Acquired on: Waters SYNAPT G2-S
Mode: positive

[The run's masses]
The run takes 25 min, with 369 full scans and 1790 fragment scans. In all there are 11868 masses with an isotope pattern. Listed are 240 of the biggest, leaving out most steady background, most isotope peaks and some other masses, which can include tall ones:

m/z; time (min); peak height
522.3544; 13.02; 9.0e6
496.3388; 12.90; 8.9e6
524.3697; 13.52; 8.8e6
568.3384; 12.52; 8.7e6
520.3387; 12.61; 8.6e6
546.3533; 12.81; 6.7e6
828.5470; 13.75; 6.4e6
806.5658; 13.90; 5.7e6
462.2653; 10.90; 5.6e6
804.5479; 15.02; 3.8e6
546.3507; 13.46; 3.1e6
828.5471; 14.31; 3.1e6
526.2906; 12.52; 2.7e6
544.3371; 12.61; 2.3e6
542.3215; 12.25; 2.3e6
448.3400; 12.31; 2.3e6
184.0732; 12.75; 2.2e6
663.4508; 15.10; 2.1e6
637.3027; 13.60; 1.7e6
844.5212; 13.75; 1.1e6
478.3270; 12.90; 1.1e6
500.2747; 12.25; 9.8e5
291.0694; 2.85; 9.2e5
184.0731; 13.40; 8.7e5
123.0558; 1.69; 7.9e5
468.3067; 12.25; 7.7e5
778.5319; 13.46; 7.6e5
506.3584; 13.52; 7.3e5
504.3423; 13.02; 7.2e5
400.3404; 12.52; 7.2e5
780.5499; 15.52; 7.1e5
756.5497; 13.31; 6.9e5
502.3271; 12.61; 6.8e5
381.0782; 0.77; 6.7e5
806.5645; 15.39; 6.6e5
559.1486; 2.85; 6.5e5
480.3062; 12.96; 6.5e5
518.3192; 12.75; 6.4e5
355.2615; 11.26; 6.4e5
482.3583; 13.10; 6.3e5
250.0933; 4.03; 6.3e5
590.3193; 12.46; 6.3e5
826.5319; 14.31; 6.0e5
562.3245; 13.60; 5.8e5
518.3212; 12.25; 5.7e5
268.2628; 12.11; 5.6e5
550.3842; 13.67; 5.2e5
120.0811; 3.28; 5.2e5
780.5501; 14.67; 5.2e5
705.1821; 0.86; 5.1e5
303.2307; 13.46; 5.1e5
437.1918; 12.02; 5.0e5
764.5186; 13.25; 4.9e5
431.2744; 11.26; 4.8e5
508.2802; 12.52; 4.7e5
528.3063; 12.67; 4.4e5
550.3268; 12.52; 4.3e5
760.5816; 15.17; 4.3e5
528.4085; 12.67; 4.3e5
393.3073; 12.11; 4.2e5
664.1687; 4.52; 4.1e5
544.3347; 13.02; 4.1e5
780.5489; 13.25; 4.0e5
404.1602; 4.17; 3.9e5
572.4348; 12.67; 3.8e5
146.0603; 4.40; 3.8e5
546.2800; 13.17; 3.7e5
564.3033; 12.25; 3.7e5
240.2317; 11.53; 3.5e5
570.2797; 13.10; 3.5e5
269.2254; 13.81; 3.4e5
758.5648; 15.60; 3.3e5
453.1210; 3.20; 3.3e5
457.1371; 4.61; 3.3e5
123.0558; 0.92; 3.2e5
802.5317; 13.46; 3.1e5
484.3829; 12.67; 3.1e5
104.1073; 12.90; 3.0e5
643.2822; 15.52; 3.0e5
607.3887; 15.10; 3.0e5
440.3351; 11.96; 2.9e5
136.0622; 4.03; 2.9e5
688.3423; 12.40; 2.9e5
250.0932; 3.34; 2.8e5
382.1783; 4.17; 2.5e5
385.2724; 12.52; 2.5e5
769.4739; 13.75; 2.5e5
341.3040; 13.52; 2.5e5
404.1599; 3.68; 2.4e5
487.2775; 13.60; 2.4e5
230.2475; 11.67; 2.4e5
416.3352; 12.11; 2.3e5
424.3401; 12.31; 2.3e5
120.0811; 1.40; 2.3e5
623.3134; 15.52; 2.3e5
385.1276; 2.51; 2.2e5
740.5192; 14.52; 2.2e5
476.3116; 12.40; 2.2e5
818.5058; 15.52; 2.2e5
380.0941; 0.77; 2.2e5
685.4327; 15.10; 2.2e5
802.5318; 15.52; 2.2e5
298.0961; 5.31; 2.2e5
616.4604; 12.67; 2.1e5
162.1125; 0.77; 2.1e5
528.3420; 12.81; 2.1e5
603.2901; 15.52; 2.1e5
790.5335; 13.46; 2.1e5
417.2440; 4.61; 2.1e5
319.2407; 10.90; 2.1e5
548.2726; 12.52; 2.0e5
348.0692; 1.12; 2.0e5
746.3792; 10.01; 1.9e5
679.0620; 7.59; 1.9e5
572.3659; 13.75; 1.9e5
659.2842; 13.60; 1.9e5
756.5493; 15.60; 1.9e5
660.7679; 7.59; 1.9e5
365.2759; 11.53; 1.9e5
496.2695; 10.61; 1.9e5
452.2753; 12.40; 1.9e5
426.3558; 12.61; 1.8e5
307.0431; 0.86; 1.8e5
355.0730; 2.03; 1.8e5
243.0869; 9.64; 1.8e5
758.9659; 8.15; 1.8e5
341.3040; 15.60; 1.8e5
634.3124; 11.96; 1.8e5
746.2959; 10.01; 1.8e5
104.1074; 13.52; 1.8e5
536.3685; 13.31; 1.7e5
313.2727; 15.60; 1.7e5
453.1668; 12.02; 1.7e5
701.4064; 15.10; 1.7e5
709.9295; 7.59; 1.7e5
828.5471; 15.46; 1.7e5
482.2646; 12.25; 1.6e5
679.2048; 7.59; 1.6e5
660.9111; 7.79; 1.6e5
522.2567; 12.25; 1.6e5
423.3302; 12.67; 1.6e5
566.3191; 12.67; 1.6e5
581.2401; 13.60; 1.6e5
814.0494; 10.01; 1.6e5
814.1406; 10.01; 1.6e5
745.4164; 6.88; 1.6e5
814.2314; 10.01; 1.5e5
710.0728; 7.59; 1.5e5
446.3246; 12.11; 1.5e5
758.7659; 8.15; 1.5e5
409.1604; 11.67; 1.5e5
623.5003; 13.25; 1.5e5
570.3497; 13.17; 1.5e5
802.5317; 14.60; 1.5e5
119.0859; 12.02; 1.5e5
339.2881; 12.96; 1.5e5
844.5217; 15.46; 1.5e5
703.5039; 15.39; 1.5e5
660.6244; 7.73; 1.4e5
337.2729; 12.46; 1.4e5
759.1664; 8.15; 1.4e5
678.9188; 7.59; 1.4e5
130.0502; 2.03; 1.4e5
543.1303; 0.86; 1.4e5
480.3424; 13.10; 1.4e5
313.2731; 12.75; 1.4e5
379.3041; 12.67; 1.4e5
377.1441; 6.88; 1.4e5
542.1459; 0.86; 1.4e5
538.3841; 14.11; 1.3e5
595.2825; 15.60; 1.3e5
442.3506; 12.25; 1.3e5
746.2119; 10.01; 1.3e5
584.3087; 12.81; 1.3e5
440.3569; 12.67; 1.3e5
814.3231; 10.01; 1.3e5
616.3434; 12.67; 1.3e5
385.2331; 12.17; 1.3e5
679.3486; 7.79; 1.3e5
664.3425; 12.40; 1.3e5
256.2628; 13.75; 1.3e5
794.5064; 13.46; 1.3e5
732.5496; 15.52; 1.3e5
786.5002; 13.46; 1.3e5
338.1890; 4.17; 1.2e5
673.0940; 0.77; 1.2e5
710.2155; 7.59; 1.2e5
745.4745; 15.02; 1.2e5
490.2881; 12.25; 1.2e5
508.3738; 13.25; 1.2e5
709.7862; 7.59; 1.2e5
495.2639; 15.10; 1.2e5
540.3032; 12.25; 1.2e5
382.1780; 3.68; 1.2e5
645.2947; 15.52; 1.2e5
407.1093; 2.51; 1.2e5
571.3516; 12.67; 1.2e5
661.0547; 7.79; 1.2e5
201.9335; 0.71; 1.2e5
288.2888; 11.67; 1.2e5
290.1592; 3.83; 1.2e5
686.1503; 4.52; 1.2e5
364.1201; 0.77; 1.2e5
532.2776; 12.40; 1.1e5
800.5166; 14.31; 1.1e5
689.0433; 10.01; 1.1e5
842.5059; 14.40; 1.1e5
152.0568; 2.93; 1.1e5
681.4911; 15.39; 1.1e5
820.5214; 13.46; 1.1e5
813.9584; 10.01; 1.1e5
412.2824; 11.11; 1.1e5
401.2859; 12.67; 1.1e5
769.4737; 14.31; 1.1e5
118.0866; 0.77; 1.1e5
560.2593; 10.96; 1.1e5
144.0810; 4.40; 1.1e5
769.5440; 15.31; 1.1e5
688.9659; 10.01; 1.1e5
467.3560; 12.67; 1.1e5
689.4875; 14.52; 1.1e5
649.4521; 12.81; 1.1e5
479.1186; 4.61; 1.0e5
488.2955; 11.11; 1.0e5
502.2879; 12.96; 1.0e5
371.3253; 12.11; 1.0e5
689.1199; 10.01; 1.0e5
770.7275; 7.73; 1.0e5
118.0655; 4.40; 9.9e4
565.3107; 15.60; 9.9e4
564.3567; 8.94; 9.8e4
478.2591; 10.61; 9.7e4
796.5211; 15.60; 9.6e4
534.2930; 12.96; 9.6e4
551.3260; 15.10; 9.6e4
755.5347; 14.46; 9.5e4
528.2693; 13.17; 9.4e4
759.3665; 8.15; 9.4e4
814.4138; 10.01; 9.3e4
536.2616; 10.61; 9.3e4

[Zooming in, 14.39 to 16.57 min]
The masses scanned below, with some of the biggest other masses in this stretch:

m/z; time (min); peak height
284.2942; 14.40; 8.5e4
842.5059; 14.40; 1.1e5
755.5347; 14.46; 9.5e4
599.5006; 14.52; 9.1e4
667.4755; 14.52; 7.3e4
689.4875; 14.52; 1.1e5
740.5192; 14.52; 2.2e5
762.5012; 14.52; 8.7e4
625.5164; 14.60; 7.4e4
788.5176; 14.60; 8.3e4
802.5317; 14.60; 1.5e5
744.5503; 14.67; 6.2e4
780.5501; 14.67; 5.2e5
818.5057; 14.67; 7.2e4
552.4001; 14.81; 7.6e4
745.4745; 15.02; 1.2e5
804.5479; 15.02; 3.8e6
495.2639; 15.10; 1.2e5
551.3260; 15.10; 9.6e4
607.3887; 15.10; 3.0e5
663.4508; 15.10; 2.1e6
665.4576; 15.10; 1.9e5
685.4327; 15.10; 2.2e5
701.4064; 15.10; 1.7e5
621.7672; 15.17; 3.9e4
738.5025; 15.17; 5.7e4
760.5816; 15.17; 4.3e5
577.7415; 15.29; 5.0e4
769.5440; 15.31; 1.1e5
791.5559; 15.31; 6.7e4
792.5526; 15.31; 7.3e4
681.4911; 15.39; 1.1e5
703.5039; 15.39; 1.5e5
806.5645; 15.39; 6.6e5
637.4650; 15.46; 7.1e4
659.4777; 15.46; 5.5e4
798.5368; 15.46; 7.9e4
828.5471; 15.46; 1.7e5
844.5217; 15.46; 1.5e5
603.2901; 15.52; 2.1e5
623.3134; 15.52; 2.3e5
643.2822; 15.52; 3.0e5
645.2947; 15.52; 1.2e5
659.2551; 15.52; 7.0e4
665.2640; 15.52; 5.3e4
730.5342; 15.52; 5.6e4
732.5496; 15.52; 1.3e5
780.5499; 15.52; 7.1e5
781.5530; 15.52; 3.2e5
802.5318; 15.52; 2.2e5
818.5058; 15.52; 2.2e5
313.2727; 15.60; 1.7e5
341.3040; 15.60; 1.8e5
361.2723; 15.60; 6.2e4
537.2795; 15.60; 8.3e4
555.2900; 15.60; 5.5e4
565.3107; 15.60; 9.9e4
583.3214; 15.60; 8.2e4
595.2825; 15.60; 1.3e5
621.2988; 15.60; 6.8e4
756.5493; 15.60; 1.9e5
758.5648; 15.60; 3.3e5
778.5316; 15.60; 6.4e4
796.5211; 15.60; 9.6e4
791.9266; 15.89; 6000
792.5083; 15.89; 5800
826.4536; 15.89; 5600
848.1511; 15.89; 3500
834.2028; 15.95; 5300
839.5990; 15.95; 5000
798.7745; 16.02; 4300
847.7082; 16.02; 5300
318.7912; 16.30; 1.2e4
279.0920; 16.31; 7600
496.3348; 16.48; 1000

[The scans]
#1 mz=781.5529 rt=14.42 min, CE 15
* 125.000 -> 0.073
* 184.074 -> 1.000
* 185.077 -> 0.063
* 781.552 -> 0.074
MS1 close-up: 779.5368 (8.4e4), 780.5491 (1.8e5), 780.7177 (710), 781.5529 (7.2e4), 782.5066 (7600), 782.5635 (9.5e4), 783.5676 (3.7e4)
Likely the lipid PC 36:5 (C44H78NO8P, [M+H]+). What was isolated is the M+1 isotope of that ion.

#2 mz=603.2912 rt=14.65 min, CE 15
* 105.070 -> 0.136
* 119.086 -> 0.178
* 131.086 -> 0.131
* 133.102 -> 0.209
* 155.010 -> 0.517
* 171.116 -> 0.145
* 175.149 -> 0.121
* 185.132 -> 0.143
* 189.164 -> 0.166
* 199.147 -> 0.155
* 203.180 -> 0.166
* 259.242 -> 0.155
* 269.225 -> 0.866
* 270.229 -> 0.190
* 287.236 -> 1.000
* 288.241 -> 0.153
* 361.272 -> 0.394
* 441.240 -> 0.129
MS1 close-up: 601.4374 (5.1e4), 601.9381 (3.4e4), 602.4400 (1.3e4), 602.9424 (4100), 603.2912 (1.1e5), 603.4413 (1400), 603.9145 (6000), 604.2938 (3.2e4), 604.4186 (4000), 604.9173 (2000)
Best ion formula, uncertain: C29H48O11P+.
Peak assignments:
  105.070 = C8H9+
  119.086 = C9H11+
  131.086 = C10H11+
  133.102 = C10H13+
  155.010 = C3H8O5P+
  175.149 = C13H19+
  185.132 = C14H17+
  189.164 = C14H21+
  203.180 = C15H23+
  259.242 = C19H31+
  269.225 = C20H29+
  287.236 = C20H31O+
  441.240 = C23H38O6P+

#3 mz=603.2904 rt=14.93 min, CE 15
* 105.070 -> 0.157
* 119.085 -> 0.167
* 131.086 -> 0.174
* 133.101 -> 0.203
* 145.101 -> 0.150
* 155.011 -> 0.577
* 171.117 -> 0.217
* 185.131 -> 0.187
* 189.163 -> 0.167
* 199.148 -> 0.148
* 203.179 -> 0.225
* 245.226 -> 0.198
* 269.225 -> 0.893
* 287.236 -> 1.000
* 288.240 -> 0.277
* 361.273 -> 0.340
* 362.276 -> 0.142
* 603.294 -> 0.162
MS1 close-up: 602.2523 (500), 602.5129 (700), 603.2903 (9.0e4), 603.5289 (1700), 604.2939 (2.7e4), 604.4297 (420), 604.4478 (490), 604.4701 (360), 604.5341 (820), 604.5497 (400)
Best ion formula, uncertain: C29H48O11P+.
Peak assignments:
  105.070 = C8H9+
  119.085 = C9H11+
  131.086 = C10H11+
  133.101 = C10H13+
  145.101 = C11H13+
  155.011 = C3H8O5P+
  171.117 = C13H15+
  199.148 = C15H19+
  203.179 = C15H23+
  245.226 = C18H29+
  361.273 = C23H37O3+
  603.294 = C29H48O11P+ (precursor)

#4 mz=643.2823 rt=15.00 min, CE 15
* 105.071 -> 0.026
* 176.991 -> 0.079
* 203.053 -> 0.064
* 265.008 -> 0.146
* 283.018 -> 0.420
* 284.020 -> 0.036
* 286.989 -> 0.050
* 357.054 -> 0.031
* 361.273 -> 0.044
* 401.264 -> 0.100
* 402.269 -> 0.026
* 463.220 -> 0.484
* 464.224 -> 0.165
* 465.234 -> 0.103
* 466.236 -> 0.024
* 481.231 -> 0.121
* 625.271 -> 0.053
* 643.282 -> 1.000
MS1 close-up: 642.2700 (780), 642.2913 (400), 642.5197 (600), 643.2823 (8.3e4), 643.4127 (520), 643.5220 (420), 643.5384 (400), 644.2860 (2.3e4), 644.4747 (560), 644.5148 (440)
Composition C29H49NaO12P+; not identified further.

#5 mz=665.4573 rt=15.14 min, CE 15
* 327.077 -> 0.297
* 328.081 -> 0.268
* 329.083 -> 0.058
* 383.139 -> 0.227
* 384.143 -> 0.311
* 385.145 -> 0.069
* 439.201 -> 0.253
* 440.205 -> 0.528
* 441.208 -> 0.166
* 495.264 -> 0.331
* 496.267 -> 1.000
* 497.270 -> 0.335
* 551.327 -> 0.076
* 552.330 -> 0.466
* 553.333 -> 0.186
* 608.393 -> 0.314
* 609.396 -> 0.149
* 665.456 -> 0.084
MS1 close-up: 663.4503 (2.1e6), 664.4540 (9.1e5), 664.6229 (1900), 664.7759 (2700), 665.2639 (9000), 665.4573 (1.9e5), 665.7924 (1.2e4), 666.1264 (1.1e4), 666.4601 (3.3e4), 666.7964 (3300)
Best ion formula, uncertain: C42H64O4P+. What was isolated is the M+2 isotope of that ion.

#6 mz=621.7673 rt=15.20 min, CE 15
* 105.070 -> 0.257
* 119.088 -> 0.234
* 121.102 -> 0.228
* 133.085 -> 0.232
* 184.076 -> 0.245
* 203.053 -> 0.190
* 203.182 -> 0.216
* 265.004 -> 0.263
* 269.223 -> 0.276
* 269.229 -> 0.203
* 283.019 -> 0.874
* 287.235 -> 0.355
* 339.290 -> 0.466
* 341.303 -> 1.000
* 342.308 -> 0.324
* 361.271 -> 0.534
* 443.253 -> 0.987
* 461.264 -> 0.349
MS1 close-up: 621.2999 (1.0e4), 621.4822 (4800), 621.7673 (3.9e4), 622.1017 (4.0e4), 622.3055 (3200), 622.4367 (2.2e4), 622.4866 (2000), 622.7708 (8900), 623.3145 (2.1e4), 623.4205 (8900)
Low-mass fragments fit 121.102 C9H13+, 105.070 C8H9+. No confident formula. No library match. The spectrum may be mixed.

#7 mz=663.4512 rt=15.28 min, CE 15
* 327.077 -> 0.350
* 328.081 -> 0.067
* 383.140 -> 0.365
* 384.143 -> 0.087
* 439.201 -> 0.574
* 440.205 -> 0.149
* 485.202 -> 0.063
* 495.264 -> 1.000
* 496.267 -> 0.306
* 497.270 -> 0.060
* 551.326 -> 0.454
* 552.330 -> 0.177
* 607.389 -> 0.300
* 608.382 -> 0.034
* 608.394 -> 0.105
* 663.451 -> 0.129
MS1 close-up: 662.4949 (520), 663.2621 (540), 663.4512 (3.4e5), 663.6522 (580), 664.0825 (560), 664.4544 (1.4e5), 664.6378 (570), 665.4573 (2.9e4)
Best ion formula, uncertain: C42H64O4P+. This spectrum alone may not be enough to confirm it.

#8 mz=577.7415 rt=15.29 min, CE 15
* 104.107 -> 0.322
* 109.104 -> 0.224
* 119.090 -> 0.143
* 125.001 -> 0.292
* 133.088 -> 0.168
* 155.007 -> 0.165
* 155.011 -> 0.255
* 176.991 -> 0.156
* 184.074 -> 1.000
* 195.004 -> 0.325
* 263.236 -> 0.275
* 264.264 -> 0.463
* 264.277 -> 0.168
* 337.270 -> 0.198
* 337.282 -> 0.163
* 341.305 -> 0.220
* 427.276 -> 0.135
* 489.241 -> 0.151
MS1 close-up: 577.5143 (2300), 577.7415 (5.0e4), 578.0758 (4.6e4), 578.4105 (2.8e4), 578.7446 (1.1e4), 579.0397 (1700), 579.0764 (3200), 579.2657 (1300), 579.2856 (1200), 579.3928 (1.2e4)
Low-mass fragments fit 104.107 C5H14NO+. No confident formula. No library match. The spectrum may be mixed.

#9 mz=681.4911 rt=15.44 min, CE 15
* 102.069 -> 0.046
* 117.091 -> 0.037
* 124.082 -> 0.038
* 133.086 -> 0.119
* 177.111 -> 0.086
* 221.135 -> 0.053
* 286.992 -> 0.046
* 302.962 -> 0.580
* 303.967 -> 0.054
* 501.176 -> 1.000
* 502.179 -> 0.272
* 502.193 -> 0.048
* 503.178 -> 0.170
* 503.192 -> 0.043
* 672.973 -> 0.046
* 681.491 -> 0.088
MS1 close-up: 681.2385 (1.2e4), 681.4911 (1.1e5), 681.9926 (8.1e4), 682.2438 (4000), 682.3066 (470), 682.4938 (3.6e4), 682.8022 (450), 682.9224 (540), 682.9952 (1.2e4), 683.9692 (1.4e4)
Likely siloxane background ion. A better scan would help confirm this.

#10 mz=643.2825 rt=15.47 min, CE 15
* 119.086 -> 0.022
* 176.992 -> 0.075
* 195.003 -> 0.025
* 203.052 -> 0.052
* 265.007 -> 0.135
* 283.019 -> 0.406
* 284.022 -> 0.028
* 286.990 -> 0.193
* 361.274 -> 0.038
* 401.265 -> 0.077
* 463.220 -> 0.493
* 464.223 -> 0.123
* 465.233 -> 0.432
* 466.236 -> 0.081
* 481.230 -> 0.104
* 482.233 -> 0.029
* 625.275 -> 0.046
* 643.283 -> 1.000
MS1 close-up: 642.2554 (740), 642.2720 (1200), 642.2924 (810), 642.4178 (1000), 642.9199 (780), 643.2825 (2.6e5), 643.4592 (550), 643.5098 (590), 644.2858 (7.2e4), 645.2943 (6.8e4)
Composition C29H49NaO12P+; not identified further.

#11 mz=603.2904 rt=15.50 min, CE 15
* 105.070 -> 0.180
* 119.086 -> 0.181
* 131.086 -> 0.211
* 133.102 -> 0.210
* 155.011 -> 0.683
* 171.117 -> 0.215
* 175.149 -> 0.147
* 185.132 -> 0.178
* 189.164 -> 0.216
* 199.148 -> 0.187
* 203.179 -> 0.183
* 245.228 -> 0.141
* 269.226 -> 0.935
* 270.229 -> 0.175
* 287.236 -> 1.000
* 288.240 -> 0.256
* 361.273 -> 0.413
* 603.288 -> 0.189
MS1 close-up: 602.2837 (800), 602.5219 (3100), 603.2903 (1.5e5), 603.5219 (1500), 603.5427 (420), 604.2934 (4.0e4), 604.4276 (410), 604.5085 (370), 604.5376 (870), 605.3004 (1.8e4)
Best ion formula, uncertain: C29H48O11P+.
Peak assignments:
  105.070 = C8H9+
  119.086 = C9H11+
  131.086 = C10H11+
  133.102 = C10H13+
  155.011 = C3H8O5P+
  171.117 = C13H15+
  175.149 = C13H19+
  185.132 = C14H17+
  189.164 = C14H21+
  199.148 = C15H19+
  203.179 = C15H23+
  245.228 = C18H29+
  269.226 = C20H29+
  287.236 = C20H31O+
  361.273 = C23H37O3+
  603.288 = C29H48O11P+ (precursor)

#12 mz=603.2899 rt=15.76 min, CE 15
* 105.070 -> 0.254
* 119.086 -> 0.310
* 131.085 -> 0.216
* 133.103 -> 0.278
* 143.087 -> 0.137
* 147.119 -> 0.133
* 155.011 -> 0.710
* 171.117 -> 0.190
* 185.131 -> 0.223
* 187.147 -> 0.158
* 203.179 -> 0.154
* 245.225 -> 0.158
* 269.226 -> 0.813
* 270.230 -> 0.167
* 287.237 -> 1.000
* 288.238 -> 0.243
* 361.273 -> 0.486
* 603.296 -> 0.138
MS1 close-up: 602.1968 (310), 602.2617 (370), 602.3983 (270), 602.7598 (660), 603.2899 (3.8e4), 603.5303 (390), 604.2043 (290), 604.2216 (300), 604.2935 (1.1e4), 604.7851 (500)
Best ion formula, uncertain: C29H48O11P+.
Peak assignments:
  105.070 = C8H9+
  119.086 = C9H11+
  131.085 = C10H11+
  155.011 = C3H8O5P+
  171.117 = C13H15+
  203.179 = C15H23+
  245.225 = C18H29+
  269.226 = C20H29+
  287.237 = C20H31O+
  361.273 = C23H37O3+
  603.296 = C29H48O11P+ (precursor)

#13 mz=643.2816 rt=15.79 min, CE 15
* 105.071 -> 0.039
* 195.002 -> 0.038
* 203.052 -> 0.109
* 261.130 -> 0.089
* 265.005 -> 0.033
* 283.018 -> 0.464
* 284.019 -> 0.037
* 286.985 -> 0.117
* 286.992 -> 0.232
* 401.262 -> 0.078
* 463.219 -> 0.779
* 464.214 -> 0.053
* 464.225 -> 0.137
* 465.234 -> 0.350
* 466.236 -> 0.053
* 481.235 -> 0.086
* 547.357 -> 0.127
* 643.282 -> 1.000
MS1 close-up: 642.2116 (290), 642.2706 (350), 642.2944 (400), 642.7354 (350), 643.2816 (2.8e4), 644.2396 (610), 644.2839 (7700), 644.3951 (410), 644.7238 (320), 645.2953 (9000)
Precursor loses C6H10O5 to 481.235. Low-mass fragments fit 105.071 C8H9+. No confident formula. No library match.

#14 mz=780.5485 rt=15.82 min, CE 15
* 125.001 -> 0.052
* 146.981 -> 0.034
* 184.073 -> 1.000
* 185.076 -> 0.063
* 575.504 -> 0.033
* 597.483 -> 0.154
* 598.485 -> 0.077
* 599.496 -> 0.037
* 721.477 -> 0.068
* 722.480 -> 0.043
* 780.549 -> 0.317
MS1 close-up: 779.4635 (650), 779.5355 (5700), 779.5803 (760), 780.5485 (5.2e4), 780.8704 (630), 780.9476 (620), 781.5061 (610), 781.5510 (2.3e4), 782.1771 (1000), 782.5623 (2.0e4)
Best ion formula, uncertain: C42H80NNaO8P+. Likely class: Glycerophospholipids.
Peak assignments:
  721.477 = C39H71NaO8P+ loss of C3H9N
  780.549 = C42H80NNaO8P+ (precursor)

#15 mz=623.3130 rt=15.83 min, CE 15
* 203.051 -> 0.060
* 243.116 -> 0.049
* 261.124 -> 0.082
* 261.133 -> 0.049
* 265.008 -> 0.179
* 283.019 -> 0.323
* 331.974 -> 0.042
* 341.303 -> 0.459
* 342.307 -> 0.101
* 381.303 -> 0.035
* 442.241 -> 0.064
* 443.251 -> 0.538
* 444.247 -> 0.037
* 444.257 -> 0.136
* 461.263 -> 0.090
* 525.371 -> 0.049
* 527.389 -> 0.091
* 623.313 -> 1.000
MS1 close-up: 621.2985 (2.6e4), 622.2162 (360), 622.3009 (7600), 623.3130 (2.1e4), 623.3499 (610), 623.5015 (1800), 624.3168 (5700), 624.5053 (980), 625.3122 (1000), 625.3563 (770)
Precursor loses C6H10O5 to 461.263, C6H12O6 to 443.251. No confident formula. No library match.

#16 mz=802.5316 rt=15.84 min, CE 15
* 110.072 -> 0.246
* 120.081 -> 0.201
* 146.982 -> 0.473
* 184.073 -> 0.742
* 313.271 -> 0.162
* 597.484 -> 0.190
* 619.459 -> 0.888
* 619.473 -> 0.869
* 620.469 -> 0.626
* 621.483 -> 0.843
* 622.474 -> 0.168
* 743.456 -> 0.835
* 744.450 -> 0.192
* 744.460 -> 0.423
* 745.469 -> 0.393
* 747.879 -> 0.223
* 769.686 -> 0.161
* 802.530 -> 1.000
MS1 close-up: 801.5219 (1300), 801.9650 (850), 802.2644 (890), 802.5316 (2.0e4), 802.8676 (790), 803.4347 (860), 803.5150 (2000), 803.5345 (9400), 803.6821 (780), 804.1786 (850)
Comes out with scan 14, and the two masses fit one molecule, C42H80NO8P, as [M+Na]+ there and [M+2Na-H]+ here. Without that clue: Precursor loses C6H12O6 to 622.474. Low-mass fragments fit 120.081 C8H10N+. No confident formula. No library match.

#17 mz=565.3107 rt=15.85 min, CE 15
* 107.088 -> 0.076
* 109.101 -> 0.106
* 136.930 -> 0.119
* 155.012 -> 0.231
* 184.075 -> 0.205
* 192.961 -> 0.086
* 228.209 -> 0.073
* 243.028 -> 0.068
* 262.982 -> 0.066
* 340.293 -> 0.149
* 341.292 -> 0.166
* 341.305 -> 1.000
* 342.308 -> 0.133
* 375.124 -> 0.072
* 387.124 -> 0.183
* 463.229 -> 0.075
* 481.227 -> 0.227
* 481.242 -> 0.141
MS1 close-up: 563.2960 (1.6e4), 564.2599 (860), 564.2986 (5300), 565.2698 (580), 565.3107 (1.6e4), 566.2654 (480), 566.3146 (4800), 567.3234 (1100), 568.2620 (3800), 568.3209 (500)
Best ion formula, uncertain: C27H50O10P+. This ion alone may not settle the call.

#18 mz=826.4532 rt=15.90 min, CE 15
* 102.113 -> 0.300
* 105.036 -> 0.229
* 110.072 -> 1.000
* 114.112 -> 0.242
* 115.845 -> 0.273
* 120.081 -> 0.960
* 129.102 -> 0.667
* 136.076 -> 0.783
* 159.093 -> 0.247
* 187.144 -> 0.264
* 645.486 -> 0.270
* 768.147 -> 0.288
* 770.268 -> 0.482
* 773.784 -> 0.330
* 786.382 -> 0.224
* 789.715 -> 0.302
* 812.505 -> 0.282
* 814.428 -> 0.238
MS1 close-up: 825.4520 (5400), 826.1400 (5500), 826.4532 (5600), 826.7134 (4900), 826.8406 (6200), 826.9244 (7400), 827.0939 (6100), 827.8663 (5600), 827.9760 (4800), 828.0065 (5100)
Low-mass fragments fit 136.076 C8H10NO+, 120.081 C8H10N+. No confident formula. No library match. The spectrum may be mixed.

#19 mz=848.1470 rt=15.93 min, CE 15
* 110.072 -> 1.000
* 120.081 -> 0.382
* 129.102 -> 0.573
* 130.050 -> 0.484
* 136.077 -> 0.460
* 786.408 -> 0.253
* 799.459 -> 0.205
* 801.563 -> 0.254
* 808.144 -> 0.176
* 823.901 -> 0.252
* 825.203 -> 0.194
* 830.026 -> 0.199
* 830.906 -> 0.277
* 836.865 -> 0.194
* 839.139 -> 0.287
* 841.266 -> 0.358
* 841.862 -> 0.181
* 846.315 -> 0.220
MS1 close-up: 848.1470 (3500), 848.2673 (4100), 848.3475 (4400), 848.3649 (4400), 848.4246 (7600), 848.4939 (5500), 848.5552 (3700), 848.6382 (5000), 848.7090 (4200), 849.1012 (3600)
Low-mass fragments fit 136.077 C8H10NO+, 130.050 C5H8NO3+, 120.081 C8H10N+. No confident formula. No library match. The spectrum may be mixed.

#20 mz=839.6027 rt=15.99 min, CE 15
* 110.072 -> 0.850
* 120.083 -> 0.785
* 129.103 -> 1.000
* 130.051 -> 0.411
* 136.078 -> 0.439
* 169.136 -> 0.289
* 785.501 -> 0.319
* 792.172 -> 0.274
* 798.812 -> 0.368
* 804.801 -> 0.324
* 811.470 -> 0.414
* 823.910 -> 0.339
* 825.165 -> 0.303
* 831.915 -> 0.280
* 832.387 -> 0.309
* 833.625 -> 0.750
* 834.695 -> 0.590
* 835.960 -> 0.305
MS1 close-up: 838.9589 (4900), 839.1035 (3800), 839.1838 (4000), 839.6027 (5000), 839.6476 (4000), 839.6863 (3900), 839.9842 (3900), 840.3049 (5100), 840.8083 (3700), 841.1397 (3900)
Low-mass fragments fit 130.051 C5H8NO3+, 129.103 C6H13N2O+. No confident formula. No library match. The spectrum may be mixed.

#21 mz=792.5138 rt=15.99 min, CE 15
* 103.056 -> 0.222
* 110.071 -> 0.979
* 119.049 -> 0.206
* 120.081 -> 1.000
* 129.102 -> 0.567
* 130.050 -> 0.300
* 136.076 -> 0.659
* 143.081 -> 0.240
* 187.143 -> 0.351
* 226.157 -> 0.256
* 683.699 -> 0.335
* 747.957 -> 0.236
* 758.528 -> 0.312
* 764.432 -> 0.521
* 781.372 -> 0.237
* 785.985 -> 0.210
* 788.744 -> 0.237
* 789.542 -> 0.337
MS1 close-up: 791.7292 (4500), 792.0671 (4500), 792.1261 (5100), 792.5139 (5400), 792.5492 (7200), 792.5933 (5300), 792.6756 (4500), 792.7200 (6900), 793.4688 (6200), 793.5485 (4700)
Precursor loses H2S to 758.528. Low-mass fragments fit 143.081 C6H11N2O2+, 136.076 C8H10NO+, 130.050 C5H8NO3+, 120.081 C8H10N+, 110.071 C5H8N3+. No confident formula. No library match. The spectrum may be mixed.

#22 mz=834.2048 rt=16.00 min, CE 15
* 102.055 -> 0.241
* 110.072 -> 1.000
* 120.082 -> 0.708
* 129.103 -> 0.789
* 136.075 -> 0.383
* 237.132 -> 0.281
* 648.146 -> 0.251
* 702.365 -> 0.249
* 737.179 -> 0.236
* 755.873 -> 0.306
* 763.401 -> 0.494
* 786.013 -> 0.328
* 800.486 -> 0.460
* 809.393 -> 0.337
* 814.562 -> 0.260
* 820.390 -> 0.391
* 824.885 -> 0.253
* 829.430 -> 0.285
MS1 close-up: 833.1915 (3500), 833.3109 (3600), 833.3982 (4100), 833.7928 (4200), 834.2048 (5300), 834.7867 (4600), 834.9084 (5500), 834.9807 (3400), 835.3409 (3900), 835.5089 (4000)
Low-mass fragments fit 129.103 C6H13N2O+, 102.055 C4H8NO2+. No confident formula. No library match. The spectrum may be mixed.

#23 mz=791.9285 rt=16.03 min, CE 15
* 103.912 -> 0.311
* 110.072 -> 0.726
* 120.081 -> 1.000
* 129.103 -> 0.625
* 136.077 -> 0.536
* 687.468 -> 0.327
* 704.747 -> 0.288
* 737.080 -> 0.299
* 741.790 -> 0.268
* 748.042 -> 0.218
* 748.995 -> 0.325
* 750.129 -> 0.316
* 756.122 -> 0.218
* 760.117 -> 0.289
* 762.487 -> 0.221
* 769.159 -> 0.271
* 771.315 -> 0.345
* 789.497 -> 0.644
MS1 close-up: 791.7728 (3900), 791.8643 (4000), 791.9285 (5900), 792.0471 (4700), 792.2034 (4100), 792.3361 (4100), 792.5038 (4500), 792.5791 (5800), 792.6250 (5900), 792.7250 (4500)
Low-mass fragments fit 129.103 C6H13N2O+, 120.081 C8H10N+. No confident formula. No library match. The spectrum may be mixed.

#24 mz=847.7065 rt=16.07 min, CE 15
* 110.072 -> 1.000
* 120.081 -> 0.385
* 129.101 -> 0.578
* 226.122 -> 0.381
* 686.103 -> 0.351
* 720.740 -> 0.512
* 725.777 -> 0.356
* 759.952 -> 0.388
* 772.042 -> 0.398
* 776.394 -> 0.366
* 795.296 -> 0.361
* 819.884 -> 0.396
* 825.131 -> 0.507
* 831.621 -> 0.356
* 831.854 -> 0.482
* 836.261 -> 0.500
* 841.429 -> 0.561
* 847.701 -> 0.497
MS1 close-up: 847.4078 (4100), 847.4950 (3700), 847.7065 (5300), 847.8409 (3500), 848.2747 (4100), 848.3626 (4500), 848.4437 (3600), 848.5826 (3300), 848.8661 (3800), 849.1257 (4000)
Low-mass fragments fit 120.081 C8H10N+. No confident formula. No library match. The spectrum may be mixed.

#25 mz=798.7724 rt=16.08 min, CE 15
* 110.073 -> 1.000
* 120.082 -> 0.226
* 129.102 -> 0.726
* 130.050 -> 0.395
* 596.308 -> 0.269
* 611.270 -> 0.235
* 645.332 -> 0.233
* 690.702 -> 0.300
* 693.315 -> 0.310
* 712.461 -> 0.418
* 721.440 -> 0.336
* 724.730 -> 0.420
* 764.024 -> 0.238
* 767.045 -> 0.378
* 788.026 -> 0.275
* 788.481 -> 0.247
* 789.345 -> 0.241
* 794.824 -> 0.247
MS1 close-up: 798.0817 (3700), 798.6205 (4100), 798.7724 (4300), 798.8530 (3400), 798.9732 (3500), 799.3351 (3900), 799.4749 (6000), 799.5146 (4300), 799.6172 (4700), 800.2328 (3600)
Low-mass fragments fit 130.050 C5H8NO3+, 120.082 C8H10N+. No confident formula. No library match. The spectrum may be mixed.

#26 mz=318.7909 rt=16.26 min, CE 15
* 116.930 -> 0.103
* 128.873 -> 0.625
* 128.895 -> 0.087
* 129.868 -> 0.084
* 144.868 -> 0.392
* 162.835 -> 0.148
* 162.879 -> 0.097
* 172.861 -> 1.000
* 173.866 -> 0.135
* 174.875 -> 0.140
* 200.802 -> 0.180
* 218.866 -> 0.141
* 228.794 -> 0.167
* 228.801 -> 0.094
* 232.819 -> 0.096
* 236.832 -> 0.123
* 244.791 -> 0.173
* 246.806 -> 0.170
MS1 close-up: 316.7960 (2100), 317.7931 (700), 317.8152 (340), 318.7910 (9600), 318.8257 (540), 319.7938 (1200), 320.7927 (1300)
Precursor loses C2H2O3 to 244.791. No confident formula. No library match.

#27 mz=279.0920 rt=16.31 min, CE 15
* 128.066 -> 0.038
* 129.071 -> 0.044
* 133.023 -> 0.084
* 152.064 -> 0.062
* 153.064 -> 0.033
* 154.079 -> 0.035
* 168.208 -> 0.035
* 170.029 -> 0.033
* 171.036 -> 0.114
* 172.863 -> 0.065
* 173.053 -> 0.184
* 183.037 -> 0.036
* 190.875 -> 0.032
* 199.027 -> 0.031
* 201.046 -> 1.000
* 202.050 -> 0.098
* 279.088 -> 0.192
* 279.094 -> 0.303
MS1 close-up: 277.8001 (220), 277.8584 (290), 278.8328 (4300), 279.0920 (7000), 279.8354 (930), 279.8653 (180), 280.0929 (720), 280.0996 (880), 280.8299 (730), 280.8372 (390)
Composition C18H16OP+; not identified further. A better scan would help confirm this.

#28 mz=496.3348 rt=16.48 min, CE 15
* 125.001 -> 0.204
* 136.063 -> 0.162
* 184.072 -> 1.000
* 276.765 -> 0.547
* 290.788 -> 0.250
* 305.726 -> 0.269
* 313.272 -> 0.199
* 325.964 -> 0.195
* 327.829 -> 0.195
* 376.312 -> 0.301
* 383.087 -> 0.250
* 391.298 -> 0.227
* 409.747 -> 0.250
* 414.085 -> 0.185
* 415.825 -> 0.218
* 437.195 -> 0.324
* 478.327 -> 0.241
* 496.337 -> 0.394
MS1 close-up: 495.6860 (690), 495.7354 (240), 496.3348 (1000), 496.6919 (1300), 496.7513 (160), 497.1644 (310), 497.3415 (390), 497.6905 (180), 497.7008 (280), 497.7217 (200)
Best ion formula, uncertain: C24H51NO7P+. A better scan would help confirm this. Much of the strong signal is not assigned to this ion. The spectrum may be mixed.

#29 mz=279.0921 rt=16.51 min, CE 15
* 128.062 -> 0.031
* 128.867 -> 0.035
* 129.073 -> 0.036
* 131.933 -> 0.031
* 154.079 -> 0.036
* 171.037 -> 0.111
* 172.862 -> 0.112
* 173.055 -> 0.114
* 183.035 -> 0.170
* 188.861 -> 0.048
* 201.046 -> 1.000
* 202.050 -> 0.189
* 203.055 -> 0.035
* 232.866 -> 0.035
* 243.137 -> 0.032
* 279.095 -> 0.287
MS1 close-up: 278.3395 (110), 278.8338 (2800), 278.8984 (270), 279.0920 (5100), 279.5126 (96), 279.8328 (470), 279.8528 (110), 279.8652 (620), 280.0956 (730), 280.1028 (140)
Tentatively Triphenylphosphine oxide, O=P(c1ccccc1)(c1ccccc1)c1ccccc1 (C18H15OP, [M+H]+). Likely class: Benzene and substituted derivatives. A better scan would help confirm this.
Peak assignments:
  201.046 = C12H10OP+ loss of C6H6
  279.095 = C18H16OP+ (precursor)
Structure candidates for C18H15OP [M+H]+, most likely first:
  67% Triphenylphosphine oxide, O=P(c1ccccc1)(c1ccccc1)c1ccccc1
  33% none of these

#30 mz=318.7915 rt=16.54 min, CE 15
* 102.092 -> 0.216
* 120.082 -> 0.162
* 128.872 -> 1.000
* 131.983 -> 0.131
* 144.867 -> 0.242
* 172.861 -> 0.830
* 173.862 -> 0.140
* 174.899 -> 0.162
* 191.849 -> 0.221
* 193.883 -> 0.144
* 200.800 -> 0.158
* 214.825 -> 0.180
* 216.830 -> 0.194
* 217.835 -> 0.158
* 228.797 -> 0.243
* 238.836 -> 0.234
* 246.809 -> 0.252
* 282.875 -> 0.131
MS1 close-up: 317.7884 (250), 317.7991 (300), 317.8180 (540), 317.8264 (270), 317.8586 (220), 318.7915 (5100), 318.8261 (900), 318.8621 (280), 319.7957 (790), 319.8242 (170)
Precursor loses SO3 to 238.836. Low-mass fragments fit 102.092 C5H12NO+. No confident formula. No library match.

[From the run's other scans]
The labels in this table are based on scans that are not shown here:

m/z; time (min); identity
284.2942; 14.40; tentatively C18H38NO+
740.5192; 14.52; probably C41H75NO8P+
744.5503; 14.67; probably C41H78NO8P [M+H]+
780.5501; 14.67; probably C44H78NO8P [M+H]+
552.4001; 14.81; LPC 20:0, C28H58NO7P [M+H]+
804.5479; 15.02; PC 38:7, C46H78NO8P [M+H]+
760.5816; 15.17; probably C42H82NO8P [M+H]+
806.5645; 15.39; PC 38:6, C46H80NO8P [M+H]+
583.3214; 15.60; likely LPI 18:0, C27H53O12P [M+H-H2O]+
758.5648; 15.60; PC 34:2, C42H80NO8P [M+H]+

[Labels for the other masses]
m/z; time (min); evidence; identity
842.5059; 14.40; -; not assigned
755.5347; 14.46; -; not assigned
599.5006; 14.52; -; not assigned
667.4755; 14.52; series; probably an ethoxylated polymer, in a series with steps of C2H4O
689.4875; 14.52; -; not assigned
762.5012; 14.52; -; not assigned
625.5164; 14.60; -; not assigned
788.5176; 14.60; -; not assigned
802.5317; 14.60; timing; probably [M+Na]+ of the molecule that gives 780.5501 (C44H78NO8P)
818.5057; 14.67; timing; probably [M+K]+ of the molecule that gives 780.5501 (C44H78NO8P)
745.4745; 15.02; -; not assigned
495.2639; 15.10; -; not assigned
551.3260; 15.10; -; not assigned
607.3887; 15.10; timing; probably an in-source fragment of the molecule that gives 663.4508 (tentatively C42H63O4P)
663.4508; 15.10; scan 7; tentatively C42H64O4P+, which with 685.4327, 701.4064 and 607.3887 fits [M+H]+ of C42H63O4P
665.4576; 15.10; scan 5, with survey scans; probably an isotope peak of 663.4508
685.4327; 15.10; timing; probably [M+Na]+ of the molecule that gives 663.4508 (tentatively C42H63O4P)
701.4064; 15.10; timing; probably [M+K]+ of the molecule that gives 663.4508 (tentatively C42H63O4P)
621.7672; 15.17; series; probably an ethoxylated polymer, in a series with steps of C2H4O
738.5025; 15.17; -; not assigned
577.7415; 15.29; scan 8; not assigned
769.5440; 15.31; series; probably an ethoxylated polymer, in a series with steps of C2H4O
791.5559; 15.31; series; probably an ethoxylated polymer, in a series with steps of C2H4O
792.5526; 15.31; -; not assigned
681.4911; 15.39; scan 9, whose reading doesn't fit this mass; probably an ethoxylated polymer, in a series with steps of C2H4O
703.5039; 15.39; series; probably an ethoxylated polymer, in a series with steps of C2H4O
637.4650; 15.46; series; probably an ethoxylated polymer, in a series with steps of C2H4O
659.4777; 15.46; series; probably an ethoxylated polymer, in a series with steps of C2H4O
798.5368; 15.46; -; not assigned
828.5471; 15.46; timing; probably [M+Na]+ of the molecule that gives 806.5645 (PC 38:6)
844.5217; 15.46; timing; probably [M+K]+ of the molecule that gives 806.5645 (PC 38:6)
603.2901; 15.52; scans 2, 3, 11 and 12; tentatively C29H48O11P+
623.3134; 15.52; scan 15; not assigned
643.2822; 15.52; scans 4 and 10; probably C29H49NaO12P+, which with 621.2988, 659.2551 and 665.2640 fits [M+Na]+ of C29H49O12P
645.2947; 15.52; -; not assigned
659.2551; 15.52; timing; probably [M+K]+ of the molecule that gives 643.2822 (C29H49O12P)
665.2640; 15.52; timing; probably [M+2Na-H]+ of the molecule that gives 643.2822 (C29H49O12P)
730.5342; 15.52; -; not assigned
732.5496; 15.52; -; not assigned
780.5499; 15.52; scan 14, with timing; probably [M+Na]+ of the molecule that gives 758.5648 (PC 34:2)
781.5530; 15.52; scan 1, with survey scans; probably an isotope peak of 780.5499
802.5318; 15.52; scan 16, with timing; probably [M+2Na-H]+ of the molecule that gives 758.5648 (PC 34:2)
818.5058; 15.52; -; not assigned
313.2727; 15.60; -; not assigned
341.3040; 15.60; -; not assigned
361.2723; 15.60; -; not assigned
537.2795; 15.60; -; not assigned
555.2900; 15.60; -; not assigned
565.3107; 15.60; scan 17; tentatively C27H50O10P+
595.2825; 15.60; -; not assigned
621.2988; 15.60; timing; probably [M+H]+ of the molecule that gives 643.2822 (C29H49O12P)
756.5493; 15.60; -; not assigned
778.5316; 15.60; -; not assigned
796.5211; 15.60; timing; probably [M+K]+ of the molecule that gives 758.5648 (PC 34:2)
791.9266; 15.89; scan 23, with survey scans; probably an isotope peak of 791.6007
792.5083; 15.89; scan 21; not assigned
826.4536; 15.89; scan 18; not assigned
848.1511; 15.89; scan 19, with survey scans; probably an isotope peak of 846.1599
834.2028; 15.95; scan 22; not assigned
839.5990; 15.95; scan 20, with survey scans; probably an isotope peak of 839.2552
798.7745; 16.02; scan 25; not assigned
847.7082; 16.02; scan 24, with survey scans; probably an isotope peak of 847.3667
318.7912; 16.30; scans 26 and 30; not assigned
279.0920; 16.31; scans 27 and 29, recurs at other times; tentatively Triphenylphosphine oxide, C18H15OP [M+H]+, usually a lab contaminant (perhaps background, or a peak's tail)
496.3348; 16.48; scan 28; tentatively C24H51NO7P+ (the spectrum may be mixed)

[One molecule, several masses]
- At 14.67 min, 3 masses probably come from one molecule, C44H78NO8P: 780.5501 [M+H]+, 802.5317 [M+Na]+ and 818.5057 [M+K]+.
- At 15.10 min, 4 masses probably come from one molecule, C42H63O4P: 663.4508 [M+H]+, 685.4327 [M+Na]+, 701.4064 [M+K]+ and 607.3887 fragment.
- At 15.39 min, 3 masses probably come from one molecule, PC 38:6 (C46H80NO8P): 806.5645 [M+H]+, 828.5471 [M+Na]+ and 844.5217 [M+K]+.
- At 15.52 min, 4 masses probably come from one molecule, C29H49O12P: 643.2822 [M+Na]+, 621.2988 [M+H]+, 659.2551 [M+K]+ and 665.2640 [M+2Na-H]+.
- At 15.60 min, 4 masses probably come from one molecule, PC 34:2 (C42H80NO8P): 758.5648 [M+H]+, 780.5499 [M+Na]+, 796.5211 [M+K]+ and 802.5318 [M+2Na-H]+.